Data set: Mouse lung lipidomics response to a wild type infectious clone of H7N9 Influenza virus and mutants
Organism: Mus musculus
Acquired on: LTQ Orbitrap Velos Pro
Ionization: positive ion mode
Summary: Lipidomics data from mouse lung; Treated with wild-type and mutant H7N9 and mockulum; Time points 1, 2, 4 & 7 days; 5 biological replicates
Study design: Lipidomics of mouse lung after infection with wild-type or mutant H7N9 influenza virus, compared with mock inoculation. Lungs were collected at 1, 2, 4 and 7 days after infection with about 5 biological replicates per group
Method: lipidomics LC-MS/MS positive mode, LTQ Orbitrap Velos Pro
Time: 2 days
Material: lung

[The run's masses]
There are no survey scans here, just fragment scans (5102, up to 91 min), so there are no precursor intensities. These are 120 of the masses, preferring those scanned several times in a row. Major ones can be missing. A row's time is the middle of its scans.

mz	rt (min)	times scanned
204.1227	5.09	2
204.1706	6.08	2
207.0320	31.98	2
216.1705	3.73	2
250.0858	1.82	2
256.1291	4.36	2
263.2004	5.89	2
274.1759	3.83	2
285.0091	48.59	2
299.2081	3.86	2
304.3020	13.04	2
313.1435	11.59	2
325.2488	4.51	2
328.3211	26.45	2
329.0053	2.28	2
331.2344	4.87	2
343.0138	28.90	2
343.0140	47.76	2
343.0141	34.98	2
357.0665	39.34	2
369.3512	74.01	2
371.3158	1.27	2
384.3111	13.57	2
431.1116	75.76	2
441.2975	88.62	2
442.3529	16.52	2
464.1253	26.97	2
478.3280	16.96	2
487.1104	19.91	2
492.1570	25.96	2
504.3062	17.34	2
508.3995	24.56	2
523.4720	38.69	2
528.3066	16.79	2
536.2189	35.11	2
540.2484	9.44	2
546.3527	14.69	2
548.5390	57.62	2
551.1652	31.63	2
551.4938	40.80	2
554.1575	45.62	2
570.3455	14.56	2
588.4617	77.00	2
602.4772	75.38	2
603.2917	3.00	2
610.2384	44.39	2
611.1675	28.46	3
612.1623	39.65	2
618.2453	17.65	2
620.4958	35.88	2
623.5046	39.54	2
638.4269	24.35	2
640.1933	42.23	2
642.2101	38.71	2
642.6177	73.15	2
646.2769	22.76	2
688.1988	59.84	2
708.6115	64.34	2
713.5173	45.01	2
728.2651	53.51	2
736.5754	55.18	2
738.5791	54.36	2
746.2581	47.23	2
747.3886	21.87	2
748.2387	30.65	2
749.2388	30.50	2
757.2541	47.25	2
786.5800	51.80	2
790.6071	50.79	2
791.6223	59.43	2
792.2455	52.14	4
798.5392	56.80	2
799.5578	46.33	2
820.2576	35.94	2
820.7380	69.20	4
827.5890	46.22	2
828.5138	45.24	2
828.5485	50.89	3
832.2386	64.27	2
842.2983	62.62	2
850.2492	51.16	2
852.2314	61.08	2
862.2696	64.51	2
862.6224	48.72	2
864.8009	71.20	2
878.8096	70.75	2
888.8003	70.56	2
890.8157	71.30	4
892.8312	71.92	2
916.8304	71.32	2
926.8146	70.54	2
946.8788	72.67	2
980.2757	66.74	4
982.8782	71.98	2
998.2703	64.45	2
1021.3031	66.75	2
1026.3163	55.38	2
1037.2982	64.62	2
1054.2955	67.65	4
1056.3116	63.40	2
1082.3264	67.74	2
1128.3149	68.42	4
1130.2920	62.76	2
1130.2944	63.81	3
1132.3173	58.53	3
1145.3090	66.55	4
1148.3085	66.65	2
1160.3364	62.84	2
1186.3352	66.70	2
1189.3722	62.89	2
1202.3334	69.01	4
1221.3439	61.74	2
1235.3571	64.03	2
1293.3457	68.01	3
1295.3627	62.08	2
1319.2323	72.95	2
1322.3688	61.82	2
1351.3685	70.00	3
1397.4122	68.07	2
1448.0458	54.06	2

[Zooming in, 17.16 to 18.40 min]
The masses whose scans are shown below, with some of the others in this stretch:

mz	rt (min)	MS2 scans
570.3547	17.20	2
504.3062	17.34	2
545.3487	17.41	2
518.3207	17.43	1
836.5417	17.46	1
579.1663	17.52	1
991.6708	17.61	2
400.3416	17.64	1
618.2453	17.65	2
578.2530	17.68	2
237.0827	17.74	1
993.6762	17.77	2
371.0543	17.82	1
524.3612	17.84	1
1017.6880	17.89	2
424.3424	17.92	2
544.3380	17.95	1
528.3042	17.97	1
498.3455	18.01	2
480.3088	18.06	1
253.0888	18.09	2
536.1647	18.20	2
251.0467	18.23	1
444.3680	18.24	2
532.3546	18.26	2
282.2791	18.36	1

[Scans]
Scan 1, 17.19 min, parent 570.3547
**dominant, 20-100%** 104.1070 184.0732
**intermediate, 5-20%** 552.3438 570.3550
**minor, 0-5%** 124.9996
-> Lipid: LPC 22:5 (C30H52NO7P, [M+H]+). The chain is known only by its carbons and double bonds.
Peak formulas, by exact mass:
  104.1070 C5H14NO+
  184.0732 C5H15NO4P+
  552.3438 C30H51NO6P+ loss of H2O
  570.3550 precursor

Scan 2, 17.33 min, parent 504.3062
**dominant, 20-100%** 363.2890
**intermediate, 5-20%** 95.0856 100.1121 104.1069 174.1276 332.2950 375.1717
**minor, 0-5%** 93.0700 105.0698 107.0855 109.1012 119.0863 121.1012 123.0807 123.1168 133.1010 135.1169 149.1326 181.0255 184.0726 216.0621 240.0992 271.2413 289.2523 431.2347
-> Fragments are those of a lysophosphatidylethanolamine. Mass fits LPE 20:3, C25H46NO7P, as [M+H]+.
Peak formulas, by exact mass:
  95.0856 C7H11+
  100.1121 C6H14N+
  109.1012 C8H13+
  121.1012 C9H13+
  174.1276 C12H16N+
  332.2950 C22H38NO+ loss of C3H9O6P
  363.2890 C23H39O3+ loss of C2H8NO4P

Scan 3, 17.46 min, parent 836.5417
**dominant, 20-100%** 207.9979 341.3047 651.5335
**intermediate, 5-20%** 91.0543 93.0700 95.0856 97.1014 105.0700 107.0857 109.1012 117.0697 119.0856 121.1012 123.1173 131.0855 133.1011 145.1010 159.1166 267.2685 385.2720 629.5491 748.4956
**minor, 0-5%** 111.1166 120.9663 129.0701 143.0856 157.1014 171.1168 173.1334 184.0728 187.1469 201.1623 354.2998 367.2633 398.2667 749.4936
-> Level 3: PS 40:6 | C46H78NO10P | [M+H]+.
Peak formulas, by exact mass:
  91.0543 C7H7+
  93.0700 C7H9+
  95.0856 C7H11+
  97.1014 C7H13+
  105.0700 C8H9+
  107.0857 C8H11+
  109.1012 C8H13+
  117.0697 C9H9+
  119.0856 C9H11+
  121.1012 C9H13+
  123.1173 C9H15+
  131.0855 C10H11+
  133.1011 C10H13+
  145.1010 C11H13+
  159.1166 C12H15+
  171.1168 C13H15+
  267.2685 C18H35O+
  341.3047 C21H41O3+
  385.2720 C18H42O6P+
  398.2667 C18H41NO6P+
  629.5491 C41H73O4+

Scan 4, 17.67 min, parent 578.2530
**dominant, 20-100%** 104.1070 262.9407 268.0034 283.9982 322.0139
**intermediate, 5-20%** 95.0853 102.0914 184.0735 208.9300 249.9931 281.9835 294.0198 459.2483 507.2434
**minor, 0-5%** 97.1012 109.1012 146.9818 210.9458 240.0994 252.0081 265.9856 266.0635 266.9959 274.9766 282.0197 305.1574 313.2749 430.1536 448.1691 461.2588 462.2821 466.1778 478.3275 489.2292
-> Fragments with one fitting formula: 104.1070 C5H14NO+, 102.0914 C5H12NO+, 95.0853 C7H11+. Possible markers: 104.1070 (choline). Formula: undetermined. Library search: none.

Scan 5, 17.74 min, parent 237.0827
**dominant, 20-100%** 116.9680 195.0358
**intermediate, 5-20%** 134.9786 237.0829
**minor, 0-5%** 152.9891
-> Likely inorganic or metal-containing ion.

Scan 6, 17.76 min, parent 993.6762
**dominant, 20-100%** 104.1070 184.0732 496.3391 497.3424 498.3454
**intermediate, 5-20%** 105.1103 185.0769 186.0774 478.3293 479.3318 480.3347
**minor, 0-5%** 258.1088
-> Best ion formula, uncertain: C48H101N2O14P2+. What was isolated is the M+2 isotope of that ion.

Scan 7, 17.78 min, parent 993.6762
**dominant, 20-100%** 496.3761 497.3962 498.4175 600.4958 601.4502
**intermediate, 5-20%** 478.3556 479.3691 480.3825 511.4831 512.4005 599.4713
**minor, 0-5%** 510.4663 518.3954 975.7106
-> Best ion formula, uncertain: C48H101N2O14P2+. What was isolated is the M+2 isotope of that ion.

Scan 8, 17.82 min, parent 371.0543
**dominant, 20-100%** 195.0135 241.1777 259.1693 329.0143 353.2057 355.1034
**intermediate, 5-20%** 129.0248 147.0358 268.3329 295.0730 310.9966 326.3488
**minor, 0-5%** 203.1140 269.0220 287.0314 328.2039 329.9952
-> Likely metal adduct ion. A better scan would help confirm this.

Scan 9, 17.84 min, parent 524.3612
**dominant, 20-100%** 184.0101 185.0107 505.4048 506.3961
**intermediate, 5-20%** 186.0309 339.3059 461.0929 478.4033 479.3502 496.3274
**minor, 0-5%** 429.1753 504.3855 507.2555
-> Best ion formula, uncertain: C26H53NO7P+. What was isolated is the M+2 isotope of that ion.

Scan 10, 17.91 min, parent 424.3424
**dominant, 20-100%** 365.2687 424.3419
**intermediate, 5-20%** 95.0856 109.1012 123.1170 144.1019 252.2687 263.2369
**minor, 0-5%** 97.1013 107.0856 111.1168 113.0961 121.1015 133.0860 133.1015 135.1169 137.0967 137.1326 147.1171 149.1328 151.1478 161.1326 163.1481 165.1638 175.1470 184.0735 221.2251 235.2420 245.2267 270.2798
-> Best ion formula, uncertain: C25H46NO4+.
Peak formulas, by exact mass:
  95.0856 C7H11+
  97.1013 C7H13+
  109.1012 C8H13+
  111.1168 C8H15+
  121.1015 C9H13+
  123.1170 C9H15+
  133.1015 C10H13+
  137.1326 C10H17+
  144.1019 C7H14NO2+
  149.1328 C11H17+
  245.2267 C18H29+ loss of C7H17NO4
  252.2687 C17H34N+ loss of C8H12O4
  263.2369 C18H31O+ loss of C7H15NO3
  270.2798 C17H36NO+ loss of C8H10O3
  365.2687 C22H37O4+ loss of C3H9N
  424.3419 precursor

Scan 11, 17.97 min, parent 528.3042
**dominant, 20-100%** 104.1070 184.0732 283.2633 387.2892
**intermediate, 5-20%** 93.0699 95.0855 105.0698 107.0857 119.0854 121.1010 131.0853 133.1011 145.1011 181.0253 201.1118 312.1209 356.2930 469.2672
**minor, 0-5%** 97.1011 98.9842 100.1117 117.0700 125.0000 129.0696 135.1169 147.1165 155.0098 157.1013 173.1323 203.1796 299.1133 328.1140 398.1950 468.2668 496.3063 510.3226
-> Fragments with one fitting formula: 145.1011 C11H13+, 133.1011 C10H13+, 131.0853 C10H11+, 121.1010 C9H13+, 119.0854 C9H11+, 107.0857 C8H11+, 105.0698 C8H9+, 104.1070 C5H14NO+, 95.0855 C7H11+, 93.0699 C7H9+. Possible markers: 104.1070 (choline). Formula: undetermined. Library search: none.

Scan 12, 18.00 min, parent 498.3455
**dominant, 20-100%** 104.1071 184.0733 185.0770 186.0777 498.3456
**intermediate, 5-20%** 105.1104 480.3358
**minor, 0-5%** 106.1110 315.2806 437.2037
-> Best ion formula, uncertain: C24H51NO7P+. What was isolated is the M+2 isotope of that ion.

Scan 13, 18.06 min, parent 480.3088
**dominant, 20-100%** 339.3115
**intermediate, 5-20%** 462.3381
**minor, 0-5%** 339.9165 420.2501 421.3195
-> Best ion formula, uncertain: C23H47NO7P+. A better scan would help confirm this.

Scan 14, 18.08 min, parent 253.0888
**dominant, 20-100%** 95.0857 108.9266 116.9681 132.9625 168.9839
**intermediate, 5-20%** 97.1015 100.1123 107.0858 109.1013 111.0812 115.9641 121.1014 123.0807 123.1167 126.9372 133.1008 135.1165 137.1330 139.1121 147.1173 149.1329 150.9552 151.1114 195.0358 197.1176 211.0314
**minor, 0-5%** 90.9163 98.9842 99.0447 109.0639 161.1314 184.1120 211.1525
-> Fragments with one fitting formula: 149.1329 C11H17+, 147.1173 C11H15+, 139.1121 C9H15O+, 135.1165 C10H15+, 133.1008 C10H13+, 123.1167 C9H15+, 123.0807 C8H11O+, 121.1014 C9H13+, 109.1013 C8H13+, 107.0858 C8H11+, 97.1015 C7H13+, 95.0857 C7H11+. Formula: undetermined. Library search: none.

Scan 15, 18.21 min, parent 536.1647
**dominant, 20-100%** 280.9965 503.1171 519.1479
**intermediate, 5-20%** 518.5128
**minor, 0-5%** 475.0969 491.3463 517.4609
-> Likely siloxane background ion. A better scan would help confirm this.

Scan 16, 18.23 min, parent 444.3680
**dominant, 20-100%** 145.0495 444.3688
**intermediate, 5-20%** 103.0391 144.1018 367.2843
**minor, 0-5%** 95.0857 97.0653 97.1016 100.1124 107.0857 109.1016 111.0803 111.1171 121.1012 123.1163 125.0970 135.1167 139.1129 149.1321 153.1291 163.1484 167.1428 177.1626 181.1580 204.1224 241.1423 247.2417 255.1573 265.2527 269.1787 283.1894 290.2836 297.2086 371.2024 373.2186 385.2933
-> A weak lead: CAR 18:0;O, C25H49NO5, [M+H]+.
Peak formulas, by exact mass:
  95.0857 C7H11+
  97.1016 C7H13+
  100.1124 C6H14N+
  103.0391 C4H7O3+
  109.1016 C8H13+
  111.1171 C8H15+
  121.1012 C9H13+
  135.1167 C10H15+
  144.1018 C7H14NO2+
  145.0495 C6H9O4+
  149.1321 C11H17+
  163.1484 C12H19+
  181.1580 C12H21O+
  204.1224 C9H18NO4+
  265.2527 C18H33O+ loss of C7H17NO4
  367.2843 C22H39O4+
  385.2933 C22H41O5+ loss of C3H9N
  444.3688 precursor

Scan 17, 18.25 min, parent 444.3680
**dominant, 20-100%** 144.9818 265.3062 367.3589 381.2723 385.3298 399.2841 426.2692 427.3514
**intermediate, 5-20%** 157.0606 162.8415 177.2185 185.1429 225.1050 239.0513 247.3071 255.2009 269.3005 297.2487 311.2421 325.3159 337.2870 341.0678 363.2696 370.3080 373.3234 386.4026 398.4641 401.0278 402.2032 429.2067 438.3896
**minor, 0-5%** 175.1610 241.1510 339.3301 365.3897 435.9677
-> Best ion formula, uncertain: C25H50NO5+.

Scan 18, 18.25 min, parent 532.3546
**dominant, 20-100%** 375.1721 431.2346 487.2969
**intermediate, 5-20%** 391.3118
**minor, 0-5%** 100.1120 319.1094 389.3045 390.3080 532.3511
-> Precursor loses C2H7N to 487.2969. Tentative formulas, best first: C31H51NO4P+ 0.74. If right, neutral C31H50NO4P, [M+H]+. If C31H51NO4P+: peaks explained: 487.2969 C29H44O4P+, 431.2346 C25H36O4P+, 375.1721 C21H28O4P+. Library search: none.

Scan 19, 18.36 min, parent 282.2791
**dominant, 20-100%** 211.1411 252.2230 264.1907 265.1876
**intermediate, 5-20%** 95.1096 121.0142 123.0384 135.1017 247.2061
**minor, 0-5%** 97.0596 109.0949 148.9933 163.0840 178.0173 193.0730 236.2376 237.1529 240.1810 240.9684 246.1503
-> Best ion formula, uncertain: C18H36NO+. A better scan would help confirm this. Some main peaks are unassigned, so the spectrum may be mixed.

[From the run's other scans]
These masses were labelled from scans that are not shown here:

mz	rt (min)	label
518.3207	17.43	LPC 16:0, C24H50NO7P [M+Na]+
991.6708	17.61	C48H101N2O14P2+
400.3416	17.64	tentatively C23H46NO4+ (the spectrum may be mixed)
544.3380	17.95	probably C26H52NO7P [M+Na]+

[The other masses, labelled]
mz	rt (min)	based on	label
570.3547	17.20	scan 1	LPC 22:5, C30H52NO7P [M+H]+
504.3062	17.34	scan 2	LPE 20:3, C25H46NO7P [M+H]+
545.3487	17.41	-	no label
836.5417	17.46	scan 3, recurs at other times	PS 40:6, C46H78NO10P [M+H]+ (perhaps background, or a peak's tail)
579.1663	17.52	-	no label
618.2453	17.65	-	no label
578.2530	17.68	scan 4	no label
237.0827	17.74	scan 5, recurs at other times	probably an inorganic or metal-containing ion (perhaps background, or a peak's tail)
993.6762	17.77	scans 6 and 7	perhaps an isotope peak of C48H101N2O14P2+
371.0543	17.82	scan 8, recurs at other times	probably a metal adduct ion (perhaps background, or a peak's tail)
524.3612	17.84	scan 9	perhaps an isotope peak of C26H53NO7P+
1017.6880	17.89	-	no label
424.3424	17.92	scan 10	tentatively C25H46NO4+
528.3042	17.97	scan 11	no label
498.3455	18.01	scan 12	perhaps an isotope peak of C24H51NO7P+
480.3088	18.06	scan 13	tentatively C23H47NO7P+
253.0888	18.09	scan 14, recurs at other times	no label (perhaps background, or a peak's tail)
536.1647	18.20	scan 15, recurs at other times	probably a siloxane background ion (perhaps background, or a peak's tail)
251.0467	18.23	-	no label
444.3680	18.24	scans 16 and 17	tentatively CAR 18:0;O, C25H49NO5 [M+H]+
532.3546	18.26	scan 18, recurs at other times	no label (perhaps background, or a peak's tail)
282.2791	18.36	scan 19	tentatively C18H36NO+ (the spectrum may be mixed)